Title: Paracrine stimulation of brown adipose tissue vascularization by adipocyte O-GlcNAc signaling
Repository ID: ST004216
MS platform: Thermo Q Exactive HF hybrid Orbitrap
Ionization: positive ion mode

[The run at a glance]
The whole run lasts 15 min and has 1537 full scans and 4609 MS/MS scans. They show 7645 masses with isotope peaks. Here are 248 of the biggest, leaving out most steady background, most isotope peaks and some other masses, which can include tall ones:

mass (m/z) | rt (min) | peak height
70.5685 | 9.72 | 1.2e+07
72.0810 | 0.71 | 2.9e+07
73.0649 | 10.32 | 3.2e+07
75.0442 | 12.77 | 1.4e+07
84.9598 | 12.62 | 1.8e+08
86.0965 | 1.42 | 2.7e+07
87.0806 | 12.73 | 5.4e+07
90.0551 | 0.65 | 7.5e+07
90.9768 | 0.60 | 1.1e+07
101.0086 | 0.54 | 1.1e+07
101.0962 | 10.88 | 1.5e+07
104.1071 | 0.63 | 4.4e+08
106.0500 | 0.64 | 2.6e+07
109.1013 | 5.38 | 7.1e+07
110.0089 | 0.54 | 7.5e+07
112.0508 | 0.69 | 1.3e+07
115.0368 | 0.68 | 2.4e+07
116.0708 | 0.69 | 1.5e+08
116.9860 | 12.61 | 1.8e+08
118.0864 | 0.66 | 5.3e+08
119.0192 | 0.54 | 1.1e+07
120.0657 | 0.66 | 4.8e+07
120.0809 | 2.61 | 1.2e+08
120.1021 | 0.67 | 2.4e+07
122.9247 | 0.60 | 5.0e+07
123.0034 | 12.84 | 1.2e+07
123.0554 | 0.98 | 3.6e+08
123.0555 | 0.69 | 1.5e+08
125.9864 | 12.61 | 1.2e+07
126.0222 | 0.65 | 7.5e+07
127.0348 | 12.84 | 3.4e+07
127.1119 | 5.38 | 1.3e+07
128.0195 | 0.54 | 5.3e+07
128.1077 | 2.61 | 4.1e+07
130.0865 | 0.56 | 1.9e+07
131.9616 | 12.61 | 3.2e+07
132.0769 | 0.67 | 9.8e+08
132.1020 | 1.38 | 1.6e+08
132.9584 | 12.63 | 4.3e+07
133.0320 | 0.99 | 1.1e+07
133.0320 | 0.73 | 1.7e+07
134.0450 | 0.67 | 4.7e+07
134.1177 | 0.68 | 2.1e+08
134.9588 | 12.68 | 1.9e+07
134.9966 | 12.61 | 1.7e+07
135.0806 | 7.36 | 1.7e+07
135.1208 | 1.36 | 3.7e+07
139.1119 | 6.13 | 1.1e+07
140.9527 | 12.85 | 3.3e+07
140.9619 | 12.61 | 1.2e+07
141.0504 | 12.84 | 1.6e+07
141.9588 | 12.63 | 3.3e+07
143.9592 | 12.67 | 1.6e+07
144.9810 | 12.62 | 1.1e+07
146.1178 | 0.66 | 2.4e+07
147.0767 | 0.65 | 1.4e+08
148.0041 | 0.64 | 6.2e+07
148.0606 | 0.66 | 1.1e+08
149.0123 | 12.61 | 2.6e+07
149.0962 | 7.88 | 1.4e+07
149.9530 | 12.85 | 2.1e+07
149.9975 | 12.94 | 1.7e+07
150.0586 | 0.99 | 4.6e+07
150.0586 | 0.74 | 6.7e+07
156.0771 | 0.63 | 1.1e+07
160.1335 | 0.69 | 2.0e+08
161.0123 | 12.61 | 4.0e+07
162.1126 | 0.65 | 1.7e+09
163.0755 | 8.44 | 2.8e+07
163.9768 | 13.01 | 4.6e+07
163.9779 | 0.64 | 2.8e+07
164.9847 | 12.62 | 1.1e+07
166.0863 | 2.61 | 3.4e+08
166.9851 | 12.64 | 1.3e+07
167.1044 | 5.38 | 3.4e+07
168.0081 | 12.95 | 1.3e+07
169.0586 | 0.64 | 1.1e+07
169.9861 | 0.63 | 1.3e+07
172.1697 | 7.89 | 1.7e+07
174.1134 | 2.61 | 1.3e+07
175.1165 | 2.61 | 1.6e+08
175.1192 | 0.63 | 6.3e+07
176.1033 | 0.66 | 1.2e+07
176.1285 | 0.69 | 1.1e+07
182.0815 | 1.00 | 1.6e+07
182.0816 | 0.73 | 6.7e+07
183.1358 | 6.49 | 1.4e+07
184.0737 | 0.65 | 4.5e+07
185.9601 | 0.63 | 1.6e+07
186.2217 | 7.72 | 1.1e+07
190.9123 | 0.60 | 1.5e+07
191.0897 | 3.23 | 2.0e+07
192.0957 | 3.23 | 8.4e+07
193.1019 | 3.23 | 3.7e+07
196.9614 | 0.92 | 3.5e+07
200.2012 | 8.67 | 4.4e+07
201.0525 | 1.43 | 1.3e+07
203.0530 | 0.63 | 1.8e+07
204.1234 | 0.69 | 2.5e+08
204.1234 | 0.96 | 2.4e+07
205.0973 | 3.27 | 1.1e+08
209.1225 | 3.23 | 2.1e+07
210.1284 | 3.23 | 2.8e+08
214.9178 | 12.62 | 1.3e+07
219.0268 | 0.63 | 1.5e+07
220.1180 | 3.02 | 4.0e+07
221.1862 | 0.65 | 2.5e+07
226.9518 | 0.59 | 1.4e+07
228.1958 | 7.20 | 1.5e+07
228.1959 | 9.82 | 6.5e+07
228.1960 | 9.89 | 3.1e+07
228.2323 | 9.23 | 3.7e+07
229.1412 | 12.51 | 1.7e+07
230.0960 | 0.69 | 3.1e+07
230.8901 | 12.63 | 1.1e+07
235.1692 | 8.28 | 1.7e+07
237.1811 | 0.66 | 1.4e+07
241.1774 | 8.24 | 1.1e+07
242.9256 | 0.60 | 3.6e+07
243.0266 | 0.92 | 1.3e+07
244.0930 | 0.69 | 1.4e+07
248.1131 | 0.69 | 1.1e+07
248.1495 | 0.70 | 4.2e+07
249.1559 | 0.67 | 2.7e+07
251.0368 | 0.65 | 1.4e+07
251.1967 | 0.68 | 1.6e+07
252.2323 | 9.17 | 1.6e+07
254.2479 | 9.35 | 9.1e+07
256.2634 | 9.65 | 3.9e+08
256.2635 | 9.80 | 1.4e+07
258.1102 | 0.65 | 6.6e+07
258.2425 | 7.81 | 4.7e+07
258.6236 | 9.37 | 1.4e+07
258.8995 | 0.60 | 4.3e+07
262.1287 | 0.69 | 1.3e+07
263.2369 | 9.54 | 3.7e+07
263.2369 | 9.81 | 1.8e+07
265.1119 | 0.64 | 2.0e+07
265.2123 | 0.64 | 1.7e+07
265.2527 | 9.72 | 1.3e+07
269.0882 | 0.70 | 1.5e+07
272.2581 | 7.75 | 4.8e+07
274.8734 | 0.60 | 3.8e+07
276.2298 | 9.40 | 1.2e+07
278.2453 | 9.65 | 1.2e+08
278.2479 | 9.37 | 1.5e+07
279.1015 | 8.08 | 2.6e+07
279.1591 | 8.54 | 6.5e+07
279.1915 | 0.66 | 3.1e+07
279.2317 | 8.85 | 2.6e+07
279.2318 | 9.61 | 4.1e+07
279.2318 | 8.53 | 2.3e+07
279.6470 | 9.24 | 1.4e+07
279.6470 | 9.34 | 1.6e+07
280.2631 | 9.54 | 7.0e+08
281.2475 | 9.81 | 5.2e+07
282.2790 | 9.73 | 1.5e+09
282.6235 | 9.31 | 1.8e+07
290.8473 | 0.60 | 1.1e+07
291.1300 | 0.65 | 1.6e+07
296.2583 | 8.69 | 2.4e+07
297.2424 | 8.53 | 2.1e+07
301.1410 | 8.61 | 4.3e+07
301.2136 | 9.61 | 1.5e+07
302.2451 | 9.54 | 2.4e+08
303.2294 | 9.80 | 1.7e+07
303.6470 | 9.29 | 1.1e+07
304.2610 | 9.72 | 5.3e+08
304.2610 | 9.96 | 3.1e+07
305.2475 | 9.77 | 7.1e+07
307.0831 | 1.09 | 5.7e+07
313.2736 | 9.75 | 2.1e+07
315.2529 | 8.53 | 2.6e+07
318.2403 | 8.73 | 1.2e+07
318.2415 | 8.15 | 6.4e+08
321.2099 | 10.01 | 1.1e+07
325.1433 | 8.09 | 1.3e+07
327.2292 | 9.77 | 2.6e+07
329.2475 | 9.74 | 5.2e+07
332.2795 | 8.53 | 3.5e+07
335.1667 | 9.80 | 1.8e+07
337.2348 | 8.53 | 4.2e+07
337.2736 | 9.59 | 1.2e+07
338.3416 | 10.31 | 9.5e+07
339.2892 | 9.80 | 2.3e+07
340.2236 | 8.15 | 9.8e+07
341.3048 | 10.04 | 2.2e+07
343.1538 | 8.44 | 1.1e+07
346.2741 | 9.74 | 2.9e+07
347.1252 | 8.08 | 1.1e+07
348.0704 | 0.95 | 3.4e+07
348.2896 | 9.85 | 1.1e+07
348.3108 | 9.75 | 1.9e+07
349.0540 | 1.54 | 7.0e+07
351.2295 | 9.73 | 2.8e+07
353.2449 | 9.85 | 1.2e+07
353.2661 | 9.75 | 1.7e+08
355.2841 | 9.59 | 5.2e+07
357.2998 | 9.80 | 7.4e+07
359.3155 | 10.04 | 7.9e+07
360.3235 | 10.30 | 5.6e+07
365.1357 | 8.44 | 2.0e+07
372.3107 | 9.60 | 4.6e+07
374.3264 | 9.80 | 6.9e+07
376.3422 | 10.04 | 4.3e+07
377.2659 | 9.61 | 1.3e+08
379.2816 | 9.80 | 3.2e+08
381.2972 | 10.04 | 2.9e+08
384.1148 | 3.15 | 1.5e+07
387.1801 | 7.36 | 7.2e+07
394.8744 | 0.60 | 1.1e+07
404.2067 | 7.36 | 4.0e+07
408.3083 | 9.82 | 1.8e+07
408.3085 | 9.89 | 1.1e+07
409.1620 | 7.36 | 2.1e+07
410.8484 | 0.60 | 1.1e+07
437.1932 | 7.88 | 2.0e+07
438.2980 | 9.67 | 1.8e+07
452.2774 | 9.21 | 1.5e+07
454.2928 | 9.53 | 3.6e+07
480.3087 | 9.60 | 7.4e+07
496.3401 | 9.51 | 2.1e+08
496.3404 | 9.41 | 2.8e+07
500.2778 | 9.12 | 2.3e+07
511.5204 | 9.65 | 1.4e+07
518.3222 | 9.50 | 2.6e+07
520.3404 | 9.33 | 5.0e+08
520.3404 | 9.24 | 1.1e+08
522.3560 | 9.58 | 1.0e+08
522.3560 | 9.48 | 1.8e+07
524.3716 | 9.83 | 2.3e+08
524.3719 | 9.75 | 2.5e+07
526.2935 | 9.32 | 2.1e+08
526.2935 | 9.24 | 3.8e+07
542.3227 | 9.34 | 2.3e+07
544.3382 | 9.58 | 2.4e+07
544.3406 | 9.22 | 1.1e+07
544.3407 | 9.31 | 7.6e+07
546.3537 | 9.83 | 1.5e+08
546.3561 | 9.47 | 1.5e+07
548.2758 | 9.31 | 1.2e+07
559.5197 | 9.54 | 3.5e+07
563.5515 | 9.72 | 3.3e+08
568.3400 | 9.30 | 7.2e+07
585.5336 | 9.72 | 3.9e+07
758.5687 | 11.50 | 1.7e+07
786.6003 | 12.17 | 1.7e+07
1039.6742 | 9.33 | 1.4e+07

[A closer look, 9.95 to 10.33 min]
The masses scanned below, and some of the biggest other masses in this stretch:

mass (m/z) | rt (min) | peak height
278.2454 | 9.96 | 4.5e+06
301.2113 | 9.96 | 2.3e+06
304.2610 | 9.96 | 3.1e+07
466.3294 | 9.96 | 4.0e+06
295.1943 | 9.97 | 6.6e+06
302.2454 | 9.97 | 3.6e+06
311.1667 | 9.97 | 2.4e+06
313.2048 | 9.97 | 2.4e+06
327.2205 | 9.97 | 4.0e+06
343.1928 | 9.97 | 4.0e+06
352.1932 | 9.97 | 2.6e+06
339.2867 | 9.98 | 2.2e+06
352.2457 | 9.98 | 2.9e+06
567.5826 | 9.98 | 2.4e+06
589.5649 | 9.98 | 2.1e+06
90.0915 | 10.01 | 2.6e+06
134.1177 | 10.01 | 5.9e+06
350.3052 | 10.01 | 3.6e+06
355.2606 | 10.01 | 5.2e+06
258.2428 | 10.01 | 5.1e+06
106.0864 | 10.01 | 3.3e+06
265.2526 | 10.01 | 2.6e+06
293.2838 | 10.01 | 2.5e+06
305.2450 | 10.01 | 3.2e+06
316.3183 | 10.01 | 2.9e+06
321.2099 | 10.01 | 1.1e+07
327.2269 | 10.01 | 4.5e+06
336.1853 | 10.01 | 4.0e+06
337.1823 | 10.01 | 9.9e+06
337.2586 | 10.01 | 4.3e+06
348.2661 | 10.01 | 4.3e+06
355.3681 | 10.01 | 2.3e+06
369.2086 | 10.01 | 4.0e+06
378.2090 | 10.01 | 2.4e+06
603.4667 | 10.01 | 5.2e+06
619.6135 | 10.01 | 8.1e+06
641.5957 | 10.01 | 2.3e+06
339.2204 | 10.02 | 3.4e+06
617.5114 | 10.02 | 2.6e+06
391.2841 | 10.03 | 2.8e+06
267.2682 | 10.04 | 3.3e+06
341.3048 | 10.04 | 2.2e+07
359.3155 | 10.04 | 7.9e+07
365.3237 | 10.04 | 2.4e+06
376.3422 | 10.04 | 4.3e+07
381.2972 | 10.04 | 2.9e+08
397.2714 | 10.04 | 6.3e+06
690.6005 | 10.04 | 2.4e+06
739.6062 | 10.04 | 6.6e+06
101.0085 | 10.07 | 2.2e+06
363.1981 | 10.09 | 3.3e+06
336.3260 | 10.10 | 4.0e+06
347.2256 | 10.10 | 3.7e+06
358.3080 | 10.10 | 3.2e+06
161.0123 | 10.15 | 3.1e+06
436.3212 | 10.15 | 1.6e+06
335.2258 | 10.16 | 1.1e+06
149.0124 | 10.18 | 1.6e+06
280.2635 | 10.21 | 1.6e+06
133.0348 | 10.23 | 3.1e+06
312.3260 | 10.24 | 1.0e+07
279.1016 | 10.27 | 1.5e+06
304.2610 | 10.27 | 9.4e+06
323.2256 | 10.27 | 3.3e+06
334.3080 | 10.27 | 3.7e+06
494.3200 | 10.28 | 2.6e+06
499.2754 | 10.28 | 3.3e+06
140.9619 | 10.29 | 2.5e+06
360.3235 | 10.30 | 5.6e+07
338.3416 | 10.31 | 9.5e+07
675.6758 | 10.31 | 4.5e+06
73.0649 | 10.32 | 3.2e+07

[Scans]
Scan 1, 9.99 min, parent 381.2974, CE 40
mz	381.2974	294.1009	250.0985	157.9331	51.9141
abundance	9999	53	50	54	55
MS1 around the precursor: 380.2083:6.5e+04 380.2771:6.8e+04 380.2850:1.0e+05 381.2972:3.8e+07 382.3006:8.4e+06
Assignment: Ion formula C21H42NaO4+; adduct and structure open. This ion alone may not settle the call.

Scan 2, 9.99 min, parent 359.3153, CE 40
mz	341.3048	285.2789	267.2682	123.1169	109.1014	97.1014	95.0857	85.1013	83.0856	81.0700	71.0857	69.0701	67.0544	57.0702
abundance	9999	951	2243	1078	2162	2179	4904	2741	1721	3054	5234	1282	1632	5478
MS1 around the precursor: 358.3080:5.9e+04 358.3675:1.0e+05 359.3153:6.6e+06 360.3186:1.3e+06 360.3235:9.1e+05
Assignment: Appears at about the same time as scan 1, and the two masses fit one molecule, C21H42O4, as [M+Na]+ there and [M+H]+ here. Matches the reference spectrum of MG 18:0: C21H42O4, ion [M+H]+. Branching and the place of the chain on the backbone are not determined.
Annotated peaks: 57.0702 C4H9+ | 67.0544 C5H7+ | 69.0701 C5H9+ | 71.0857 C5H11+ | 81.0700 C6H9+ | 83.0856 C6H11+ | 85.1013 C6H13+ | 95.0857 C7H11+ | 97.1014 C7H13+ | 109.1014 C8H13+ | 123.1169 C9H15+ | 267.2682 C18H35O+ | 285.2789 C18H37O2+ | 341.3048 C21H41O3+

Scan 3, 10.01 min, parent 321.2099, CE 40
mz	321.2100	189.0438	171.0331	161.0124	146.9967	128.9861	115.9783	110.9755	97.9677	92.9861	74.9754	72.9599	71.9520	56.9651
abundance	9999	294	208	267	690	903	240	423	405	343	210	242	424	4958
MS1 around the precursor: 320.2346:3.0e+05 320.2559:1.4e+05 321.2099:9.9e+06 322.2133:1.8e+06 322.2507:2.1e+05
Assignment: Likely calcium adduct ion: CaC18H33O2+.

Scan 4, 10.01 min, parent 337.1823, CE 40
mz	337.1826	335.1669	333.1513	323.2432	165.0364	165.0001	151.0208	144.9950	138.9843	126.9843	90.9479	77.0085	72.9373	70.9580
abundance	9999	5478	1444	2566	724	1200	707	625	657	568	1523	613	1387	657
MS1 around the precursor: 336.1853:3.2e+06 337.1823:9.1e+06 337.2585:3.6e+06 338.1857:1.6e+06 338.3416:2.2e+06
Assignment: Not annotated.

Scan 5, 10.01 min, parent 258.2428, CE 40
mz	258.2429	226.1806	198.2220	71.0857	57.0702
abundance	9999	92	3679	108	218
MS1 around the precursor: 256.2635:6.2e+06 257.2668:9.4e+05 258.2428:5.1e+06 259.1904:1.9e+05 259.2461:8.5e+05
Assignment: Tentatively 3-(dodecylamino)propanoic acid, CCCCCCCCCCCCNCCC(=O)O or a related isomer (C15H31NO2, [M+H]+).
Annotated peaks: 57.0702 C4H9+ | 198.2220 C13H28N+ | 258.2429 precursor

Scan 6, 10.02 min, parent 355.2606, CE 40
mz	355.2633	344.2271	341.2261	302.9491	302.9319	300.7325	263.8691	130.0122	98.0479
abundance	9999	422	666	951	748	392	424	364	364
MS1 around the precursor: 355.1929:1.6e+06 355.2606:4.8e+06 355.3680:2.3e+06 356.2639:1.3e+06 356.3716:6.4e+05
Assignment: Tentative composition C22H36NaO2+. This ion alone may not settle the call.

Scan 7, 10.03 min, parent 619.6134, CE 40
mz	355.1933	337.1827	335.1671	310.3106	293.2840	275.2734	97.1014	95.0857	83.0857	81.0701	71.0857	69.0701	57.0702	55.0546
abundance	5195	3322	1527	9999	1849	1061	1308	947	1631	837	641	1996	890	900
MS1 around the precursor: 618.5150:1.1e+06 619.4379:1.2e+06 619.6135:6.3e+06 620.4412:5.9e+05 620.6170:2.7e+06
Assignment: Tentative composition C40H79N2O2+.
Annotated peaks: 55.0546 C4H7+ | 57.0702 C4H9+ | 69.0701 C5H9+ | 71.0857 C5H11+ | 81.0701 C6H9+ | 83.0857 C6H11+ | 95.0857 C7H11+ | 97.1014 C7H13+ | 275.2734 C20H35+ | 293.2840 C20H37O+ | 310.3106 C20H40NO+

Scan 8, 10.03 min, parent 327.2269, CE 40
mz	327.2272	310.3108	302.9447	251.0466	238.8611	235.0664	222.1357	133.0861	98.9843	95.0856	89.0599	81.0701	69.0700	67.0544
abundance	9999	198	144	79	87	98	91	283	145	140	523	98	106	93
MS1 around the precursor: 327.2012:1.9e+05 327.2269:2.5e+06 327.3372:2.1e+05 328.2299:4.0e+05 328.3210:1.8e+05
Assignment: No annotation.

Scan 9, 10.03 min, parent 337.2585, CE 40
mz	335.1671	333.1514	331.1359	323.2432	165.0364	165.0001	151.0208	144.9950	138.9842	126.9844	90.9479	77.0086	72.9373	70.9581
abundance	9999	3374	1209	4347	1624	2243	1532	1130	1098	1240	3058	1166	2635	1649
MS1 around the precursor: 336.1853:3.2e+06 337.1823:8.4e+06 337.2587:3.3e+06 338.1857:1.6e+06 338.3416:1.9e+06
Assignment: No confident match or formula. The spectrum may be mixed.

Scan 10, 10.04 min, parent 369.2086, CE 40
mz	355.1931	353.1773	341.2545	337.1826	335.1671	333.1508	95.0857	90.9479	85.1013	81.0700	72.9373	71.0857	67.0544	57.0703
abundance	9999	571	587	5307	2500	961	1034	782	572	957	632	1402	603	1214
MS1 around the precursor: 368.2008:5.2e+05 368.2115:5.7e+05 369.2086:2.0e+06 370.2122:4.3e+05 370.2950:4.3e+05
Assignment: Formula candidates: C20H33O4S+ 0.53. Assuming C20H33O4S+: assigned product ions: 355.1931 C19H31O4S+, 353.1773 C19H29O4S+, 337.1826 C19H29O3S+, 335.1671 C19H27O3S+, 95.0857 C7H11+, 85.1013 C6H13+, 81.0700 C6H9+, 71.0857 C5H11+, 67.0544 C5H7+, 57.0703 C4H9+. Precursor loses CH4O to 337.1826.

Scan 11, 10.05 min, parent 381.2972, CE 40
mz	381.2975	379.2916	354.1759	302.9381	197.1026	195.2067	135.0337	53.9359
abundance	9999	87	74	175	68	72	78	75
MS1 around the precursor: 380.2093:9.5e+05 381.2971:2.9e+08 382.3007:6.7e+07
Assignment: Appears at about the same time as scan 2, and together they fit one molecule, C21H42O4, as [M+H]+ there and [M+Na]+ here. That would make the ion C21H42NaO4+.

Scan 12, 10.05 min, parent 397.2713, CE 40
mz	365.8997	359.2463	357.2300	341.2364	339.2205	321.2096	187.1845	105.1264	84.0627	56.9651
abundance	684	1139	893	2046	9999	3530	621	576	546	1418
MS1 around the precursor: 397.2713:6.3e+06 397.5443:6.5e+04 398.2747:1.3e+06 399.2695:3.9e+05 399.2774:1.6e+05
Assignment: Appears at about the same time as scan 2, and together they fit one molecule, C21H42O4, as [M+H]+ there and [M+K]+ here. That would make the ion C21H42KO4+.

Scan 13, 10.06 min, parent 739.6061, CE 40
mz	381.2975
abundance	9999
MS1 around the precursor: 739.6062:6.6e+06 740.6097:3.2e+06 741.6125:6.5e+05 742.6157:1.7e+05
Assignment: Appears at about the same time as scan 2, and the two masses fit one molecule, C21H42O4, as [M+H]+ there and [2M+Na]+ here. Likely the lipid MG 18:0 (C21H42O4, [2M+Na]+). This ion alone may not settle the call.
Annotated peaks: 381.2975 C21H42NaO4+

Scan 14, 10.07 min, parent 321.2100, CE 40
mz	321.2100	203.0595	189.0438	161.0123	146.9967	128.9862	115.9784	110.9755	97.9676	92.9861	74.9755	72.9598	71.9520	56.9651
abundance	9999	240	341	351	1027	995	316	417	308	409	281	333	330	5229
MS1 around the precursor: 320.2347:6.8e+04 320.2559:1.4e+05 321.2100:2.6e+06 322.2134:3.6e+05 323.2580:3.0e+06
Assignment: Likely calcium adduct ion: CaC18H33O2+.

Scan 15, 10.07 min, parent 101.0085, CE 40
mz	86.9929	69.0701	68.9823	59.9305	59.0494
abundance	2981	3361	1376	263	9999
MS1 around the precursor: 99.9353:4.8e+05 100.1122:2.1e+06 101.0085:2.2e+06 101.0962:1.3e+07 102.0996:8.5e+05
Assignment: Unknown. The spectrum may be mixed.

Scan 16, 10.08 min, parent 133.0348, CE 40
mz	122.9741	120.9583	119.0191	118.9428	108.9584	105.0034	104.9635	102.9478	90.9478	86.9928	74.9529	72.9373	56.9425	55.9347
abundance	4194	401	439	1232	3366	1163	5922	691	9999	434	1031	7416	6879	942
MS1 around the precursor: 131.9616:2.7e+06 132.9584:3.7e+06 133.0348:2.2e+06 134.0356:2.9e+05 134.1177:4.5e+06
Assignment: Likely inorganic or metal-containing ion. This scan alone may not settle the call. The spectrum may be mixed.

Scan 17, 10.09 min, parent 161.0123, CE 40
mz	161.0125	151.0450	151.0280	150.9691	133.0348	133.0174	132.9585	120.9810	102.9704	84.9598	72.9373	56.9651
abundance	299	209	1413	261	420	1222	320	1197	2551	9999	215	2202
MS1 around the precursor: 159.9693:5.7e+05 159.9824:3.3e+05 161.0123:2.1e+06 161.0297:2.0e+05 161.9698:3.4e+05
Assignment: Likely calcium adduct ion: CaC4H9O4+.

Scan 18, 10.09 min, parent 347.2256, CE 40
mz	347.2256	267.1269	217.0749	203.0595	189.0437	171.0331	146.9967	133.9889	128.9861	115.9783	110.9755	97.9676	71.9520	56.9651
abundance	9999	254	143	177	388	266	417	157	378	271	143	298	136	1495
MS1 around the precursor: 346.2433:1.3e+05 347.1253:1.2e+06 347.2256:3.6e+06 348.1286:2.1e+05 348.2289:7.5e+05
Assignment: Likely calcium adduct ion: CaC17H38NOCl+.

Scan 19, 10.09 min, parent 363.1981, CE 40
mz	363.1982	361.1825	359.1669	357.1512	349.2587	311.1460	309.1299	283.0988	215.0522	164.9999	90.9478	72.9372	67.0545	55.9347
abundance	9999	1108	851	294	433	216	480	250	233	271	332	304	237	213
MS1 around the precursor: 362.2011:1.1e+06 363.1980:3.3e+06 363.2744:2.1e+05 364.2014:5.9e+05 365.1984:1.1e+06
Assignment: Unknown.

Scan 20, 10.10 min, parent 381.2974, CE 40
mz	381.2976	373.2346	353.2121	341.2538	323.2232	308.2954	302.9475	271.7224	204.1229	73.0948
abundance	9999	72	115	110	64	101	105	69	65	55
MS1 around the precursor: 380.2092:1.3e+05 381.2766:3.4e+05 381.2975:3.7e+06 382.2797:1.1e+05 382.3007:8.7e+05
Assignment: Elutes with scan 2, and the two masses fit one molecule, C21H42O4, as [M+H]+ there and [M+Na]+ here. That would make the ion C21H42NaO4+.

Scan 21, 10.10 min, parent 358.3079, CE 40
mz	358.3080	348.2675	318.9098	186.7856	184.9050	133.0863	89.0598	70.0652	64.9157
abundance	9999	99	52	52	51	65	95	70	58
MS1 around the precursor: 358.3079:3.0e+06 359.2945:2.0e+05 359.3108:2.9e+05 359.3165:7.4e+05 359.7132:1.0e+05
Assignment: Ion formula C22H41NNaO+; adduct and structure open. This ion alone may not settle the call.

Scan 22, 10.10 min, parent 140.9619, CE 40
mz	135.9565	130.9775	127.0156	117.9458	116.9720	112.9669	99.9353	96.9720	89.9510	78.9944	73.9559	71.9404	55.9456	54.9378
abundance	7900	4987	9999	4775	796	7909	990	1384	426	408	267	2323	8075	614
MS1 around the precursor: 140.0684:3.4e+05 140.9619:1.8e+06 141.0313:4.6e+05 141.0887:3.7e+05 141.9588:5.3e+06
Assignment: Likely inorganic or metal-containing ion.

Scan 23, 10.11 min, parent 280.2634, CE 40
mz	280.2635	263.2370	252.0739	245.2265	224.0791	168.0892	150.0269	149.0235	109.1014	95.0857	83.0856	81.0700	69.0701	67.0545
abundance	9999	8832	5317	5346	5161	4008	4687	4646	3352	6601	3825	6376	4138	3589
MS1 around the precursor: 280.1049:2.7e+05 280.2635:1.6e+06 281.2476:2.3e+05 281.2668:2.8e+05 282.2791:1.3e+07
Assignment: Ion formula C18H34NO+; adduct and structure open.
Annotated peaks: 67.0545 C5H7+ | 69.0701 C5H9+ | 81.0700 C6H9+ | 83.0856 C6H11+ | 95.0857 C7H11+ | 109.1014 C8H13+ | 245.2265 C18H29+ | 263.2370 C18H31O+ | 280.2635 precursor

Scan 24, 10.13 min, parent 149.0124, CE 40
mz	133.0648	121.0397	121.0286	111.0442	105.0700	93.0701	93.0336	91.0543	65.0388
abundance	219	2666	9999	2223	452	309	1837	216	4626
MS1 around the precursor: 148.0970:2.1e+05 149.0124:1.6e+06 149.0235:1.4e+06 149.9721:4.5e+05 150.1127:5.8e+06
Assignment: Unknown. The spectrum may be mixed.

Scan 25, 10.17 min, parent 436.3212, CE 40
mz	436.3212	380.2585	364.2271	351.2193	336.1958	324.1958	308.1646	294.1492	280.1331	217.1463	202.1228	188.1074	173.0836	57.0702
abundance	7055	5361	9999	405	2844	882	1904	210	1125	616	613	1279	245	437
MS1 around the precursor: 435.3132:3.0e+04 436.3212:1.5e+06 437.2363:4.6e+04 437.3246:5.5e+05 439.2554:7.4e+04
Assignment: Formula candidates: C29H42NO2+ 0.89. Assuming C29H42NO2+: fragment formulas: 380.2585 C25H34NO2+, 364.2271 C24H30NO2+, 336.1958 C22H26NO2+, 324.1958 C21H26NO2+, 308.1646 C20H22NO2+, 280.1331 C18H18NO2+, 202.1228 C13H16NO+, 188.1074 C12H14NO+, 57.0702 C4H9+. Precursor loses C4H8 to 380.2585.

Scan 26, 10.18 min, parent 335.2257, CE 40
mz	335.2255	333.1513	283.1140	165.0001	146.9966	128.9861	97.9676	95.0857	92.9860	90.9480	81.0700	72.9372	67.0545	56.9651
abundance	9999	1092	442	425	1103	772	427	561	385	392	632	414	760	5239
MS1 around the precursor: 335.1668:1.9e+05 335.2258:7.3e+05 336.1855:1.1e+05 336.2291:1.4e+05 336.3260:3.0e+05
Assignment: Unknown.

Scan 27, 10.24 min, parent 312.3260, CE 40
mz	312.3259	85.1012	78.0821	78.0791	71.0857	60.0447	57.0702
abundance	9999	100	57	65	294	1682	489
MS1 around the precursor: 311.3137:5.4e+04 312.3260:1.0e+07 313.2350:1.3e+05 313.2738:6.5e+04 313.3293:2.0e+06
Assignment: Tentatively N-octadecylacetamide, CCCCCCCCCCCCCCCCCCNC(C)=O or a related isomer (C20H41NO, [M+H]+).
Annotated peaks: 57.0702 C4H9+ | 60.0447 C2H6NO+ | 71.0857 C5H11+ | 85.1012 C6H13+ | 312.3259 precursor

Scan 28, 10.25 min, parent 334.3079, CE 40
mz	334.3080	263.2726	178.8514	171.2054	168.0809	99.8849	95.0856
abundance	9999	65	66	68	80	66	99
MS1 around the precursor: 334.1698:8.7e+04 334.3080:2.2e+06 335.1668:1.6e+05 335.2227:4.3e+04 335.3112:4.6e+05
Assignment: Ion formula C20H41NNaO+; adduct and structure open. This ion alone may not settle the call.

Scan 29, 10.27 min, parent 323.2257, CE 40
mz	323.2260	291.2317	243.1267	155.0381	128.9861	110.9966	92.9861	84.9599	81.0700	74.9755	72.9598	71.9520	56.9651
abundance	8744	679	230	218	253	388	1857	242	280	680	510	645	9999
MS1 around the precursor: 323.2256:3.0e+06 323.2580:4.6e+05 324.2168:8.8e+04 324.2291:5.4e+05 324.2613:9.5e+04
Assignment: Likely calcium adduct ion: CaC18H35O2+.

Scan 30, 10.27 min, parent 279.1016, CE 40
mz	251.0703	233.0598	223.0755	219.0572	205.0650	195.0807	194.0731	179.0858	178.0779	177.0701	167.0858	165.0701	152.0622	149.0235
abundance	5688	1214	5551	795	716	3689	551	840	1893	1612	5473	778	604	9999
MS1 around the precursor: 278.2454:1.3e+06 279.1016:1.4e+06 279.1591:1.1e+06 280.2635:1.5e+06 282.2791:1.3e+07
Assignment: Tentatively 2-ethoxy-3-phenylnaphthalene-1,4-dione, CCOC1=C(c2ccccc2)C(=O)c2ccccc2C1=O or a related isomer (C18H14O3, [M+H]+). The spectrum may be mixed.
Possible structures (probability): 2-ethoxy-3-phenylnaphthalene-1,4-dione, CCOC1=C(c2ccccc2)C(=O)c2ccccc2C1=O as [M+H]+ (49%) | 2-ethoxy-6-phenylnaphthalene-1,4-dione, CCOC1=CC(=O)c2cc(-c3ccccc3)ccc2C1=O as [M+H]+ (7%) | ethyl 2-[3-(2-hydroxyphenyl)prop-2-enoyl]benzoate, CCOC(=O)c1ccccc1C(=O)C=Cc1ccccc1O as [M+H-H2O]+ (4%) | CCOC1=C(c2ccccc2)C(=O)C(=O)c2ccccc21 as [M+H]+ (in silico) (3%) | not listed (37%)
Annotated peaks: 149.0235 C8H5O3+ | 165.0701 C13H9+ | 167.0858 C13H11+ | 177.0701 C14H9+ | 178.0779 C14H10+• | 179.0858 C14H11+ | 195.0807 C14H11O+ | 205.0650 C15H9O+ | 223.0755 C15H11O2+ | 233.0598 C16H9O2+ | 251.0703 C16H11O3+

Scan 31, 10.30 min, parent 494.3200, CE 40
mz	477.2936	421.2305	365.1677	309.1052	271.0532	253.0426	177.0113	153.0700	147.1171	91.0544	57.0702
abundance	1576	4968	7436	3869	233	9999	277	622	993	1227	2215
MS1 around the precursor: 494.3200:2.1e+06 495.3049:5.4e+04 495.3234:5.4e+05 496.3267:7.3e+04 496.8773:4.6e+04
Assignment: Formula candidates: C30H44N3OS+ 0.35; C24H45N3NaO6+ 0.16. Precursor loses NH3 to 477.2936.

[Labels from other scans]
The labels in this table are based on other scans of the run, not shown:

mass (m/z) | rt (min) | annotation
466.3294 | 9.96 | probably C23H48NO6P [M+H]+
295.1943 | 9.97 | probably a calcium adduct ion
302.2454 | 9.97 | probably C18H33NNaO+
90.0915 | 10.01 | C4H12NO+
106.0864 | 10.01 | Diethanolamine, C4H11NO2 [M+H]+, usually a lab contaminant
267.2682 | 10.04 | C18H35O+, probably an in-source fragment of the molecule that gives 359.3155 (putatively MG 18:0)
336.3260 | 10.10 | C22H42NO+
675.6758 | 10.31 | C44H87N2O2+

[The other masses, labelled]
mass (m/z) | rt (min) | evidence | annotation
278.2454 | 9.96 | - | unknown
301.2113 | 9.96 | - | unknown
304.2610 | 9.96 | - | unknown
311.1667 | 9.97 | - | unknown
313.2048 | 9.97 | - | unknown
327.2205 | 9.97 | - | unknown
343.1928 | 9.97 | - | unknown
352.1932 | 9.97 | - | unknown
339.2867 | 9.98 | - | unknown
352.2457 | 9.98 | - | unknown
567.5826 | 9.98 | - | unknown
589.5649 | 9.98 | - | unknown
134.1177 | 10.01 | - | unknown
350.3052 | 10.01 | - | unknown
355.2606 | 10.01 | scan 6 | tentatively C22H36NaO2+
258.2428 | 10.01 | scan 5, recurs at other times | tentatively 3-(dodecylamino)propanoic acid or an isomer, C15H31NO2 [M+H]+, usually a lab contaminant (perhaps background, or a peak's tail)
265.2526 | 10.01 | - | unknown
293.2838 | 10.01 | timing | probably an in-source fragment of the molecule that gives 619.6135 (tentatively C40H79N2O2+)
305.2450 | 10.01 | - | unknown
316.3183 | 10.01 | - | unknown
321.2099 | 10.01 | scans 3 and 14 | probably a calcium adduct ion
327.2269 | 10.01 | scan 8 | unknown
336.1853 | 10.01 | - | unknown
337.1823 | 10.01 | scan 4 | unknown
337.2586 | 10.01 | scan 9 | unknown
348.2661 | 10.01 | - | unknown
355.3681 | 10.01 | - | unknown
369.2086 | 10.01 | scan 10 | unknown
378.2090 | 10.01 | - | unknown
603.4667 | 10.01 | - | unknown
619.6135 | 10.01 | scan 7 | tentatively C40H79N2O2+
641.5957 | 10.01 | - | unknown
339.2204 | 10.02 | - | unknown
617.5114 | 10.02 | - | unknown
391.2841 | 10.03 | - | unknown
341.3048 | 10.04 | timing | probably [M+H-H2O]+ of the molecule that gives 359.3155 (putatively MG 18:0)
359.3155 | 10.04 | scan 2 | putatively MG 18:0, C21H42O4 [M+H]+
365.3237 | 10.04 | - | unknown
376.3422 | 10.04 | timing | probably [M+NH4]+ of the molecule that gives 359.3155 (putatively MG 18:0)
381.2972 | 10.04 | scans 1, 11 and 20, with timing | probably [M+Na]+ of the molecule that gives 359.3155 (putatively MG 18:0)
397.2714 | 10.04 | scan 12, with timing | probably [M+K]+ of the molecule that gives 359.3155 (putatively MG 18:0)
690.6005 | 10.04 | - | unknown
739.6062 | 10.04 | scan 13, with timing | probably [2M+Na]+ of the molecule that gives 359.3155 (putatively MG 18:0)
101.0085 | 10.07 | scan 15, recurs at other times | unknown (perhaps background, or a peak's tail)
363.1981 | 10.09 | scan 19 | unknown
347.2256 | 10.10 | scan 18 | probably a calcium adduct ion
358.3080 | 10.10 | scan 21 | probably C22H41NNaO+
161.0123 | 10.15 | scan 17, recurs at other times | probably a calcium adduct ion (perhaps background, or a peak's tail)
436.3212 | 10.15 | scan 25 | unknown
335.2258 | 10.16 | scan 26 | unknown
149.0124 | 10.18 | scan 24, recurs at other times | unknown (perhaps background, or a peak's tail)
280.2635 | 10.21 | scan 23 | C18H34NO+
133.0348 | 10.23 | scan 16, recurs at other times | probably an inorganic or metal-containing ion (perhaps background, or a peak's tail)
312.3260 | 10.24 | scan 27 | tentatively N-octadecylacetamide or an isomer, C20H41NO [M+H]+
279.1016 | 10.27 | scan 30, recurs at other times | tentatively 2-ethoxy-3-phenylnaphthalene-1,4-dione or an isomer, C18H14O3 [M+H]+ (the spectrum may be mixed) (perhaps background, or a peak's tail)
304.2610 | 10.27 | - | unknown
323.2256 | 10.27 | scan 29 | probably a calcium adduct ion
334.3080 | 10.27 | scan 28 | probably C20H41NNaO+
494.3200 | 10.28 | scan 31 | unknown
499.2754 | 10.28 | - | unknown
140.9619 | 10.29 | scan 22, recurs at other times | probably an inorganic or metal-containing ion (perhaps background, or a peak's tail)
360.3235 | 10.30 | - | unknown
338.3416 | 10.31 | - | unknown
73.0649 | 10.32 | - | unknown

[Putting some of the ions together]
- At 10.04 min, 7 masses probably come from one molecule, putatively MG 18:0 (C21H42O4): 359.3155 [M+H]+, 381.2972 [M+Na]+, 376.3422 [M+NH4]+, 397.2714 [M+K]+, 341.3048 [M+H-H2O]+, 739.6062 [2M+Na]+ and 267.2682 fragment.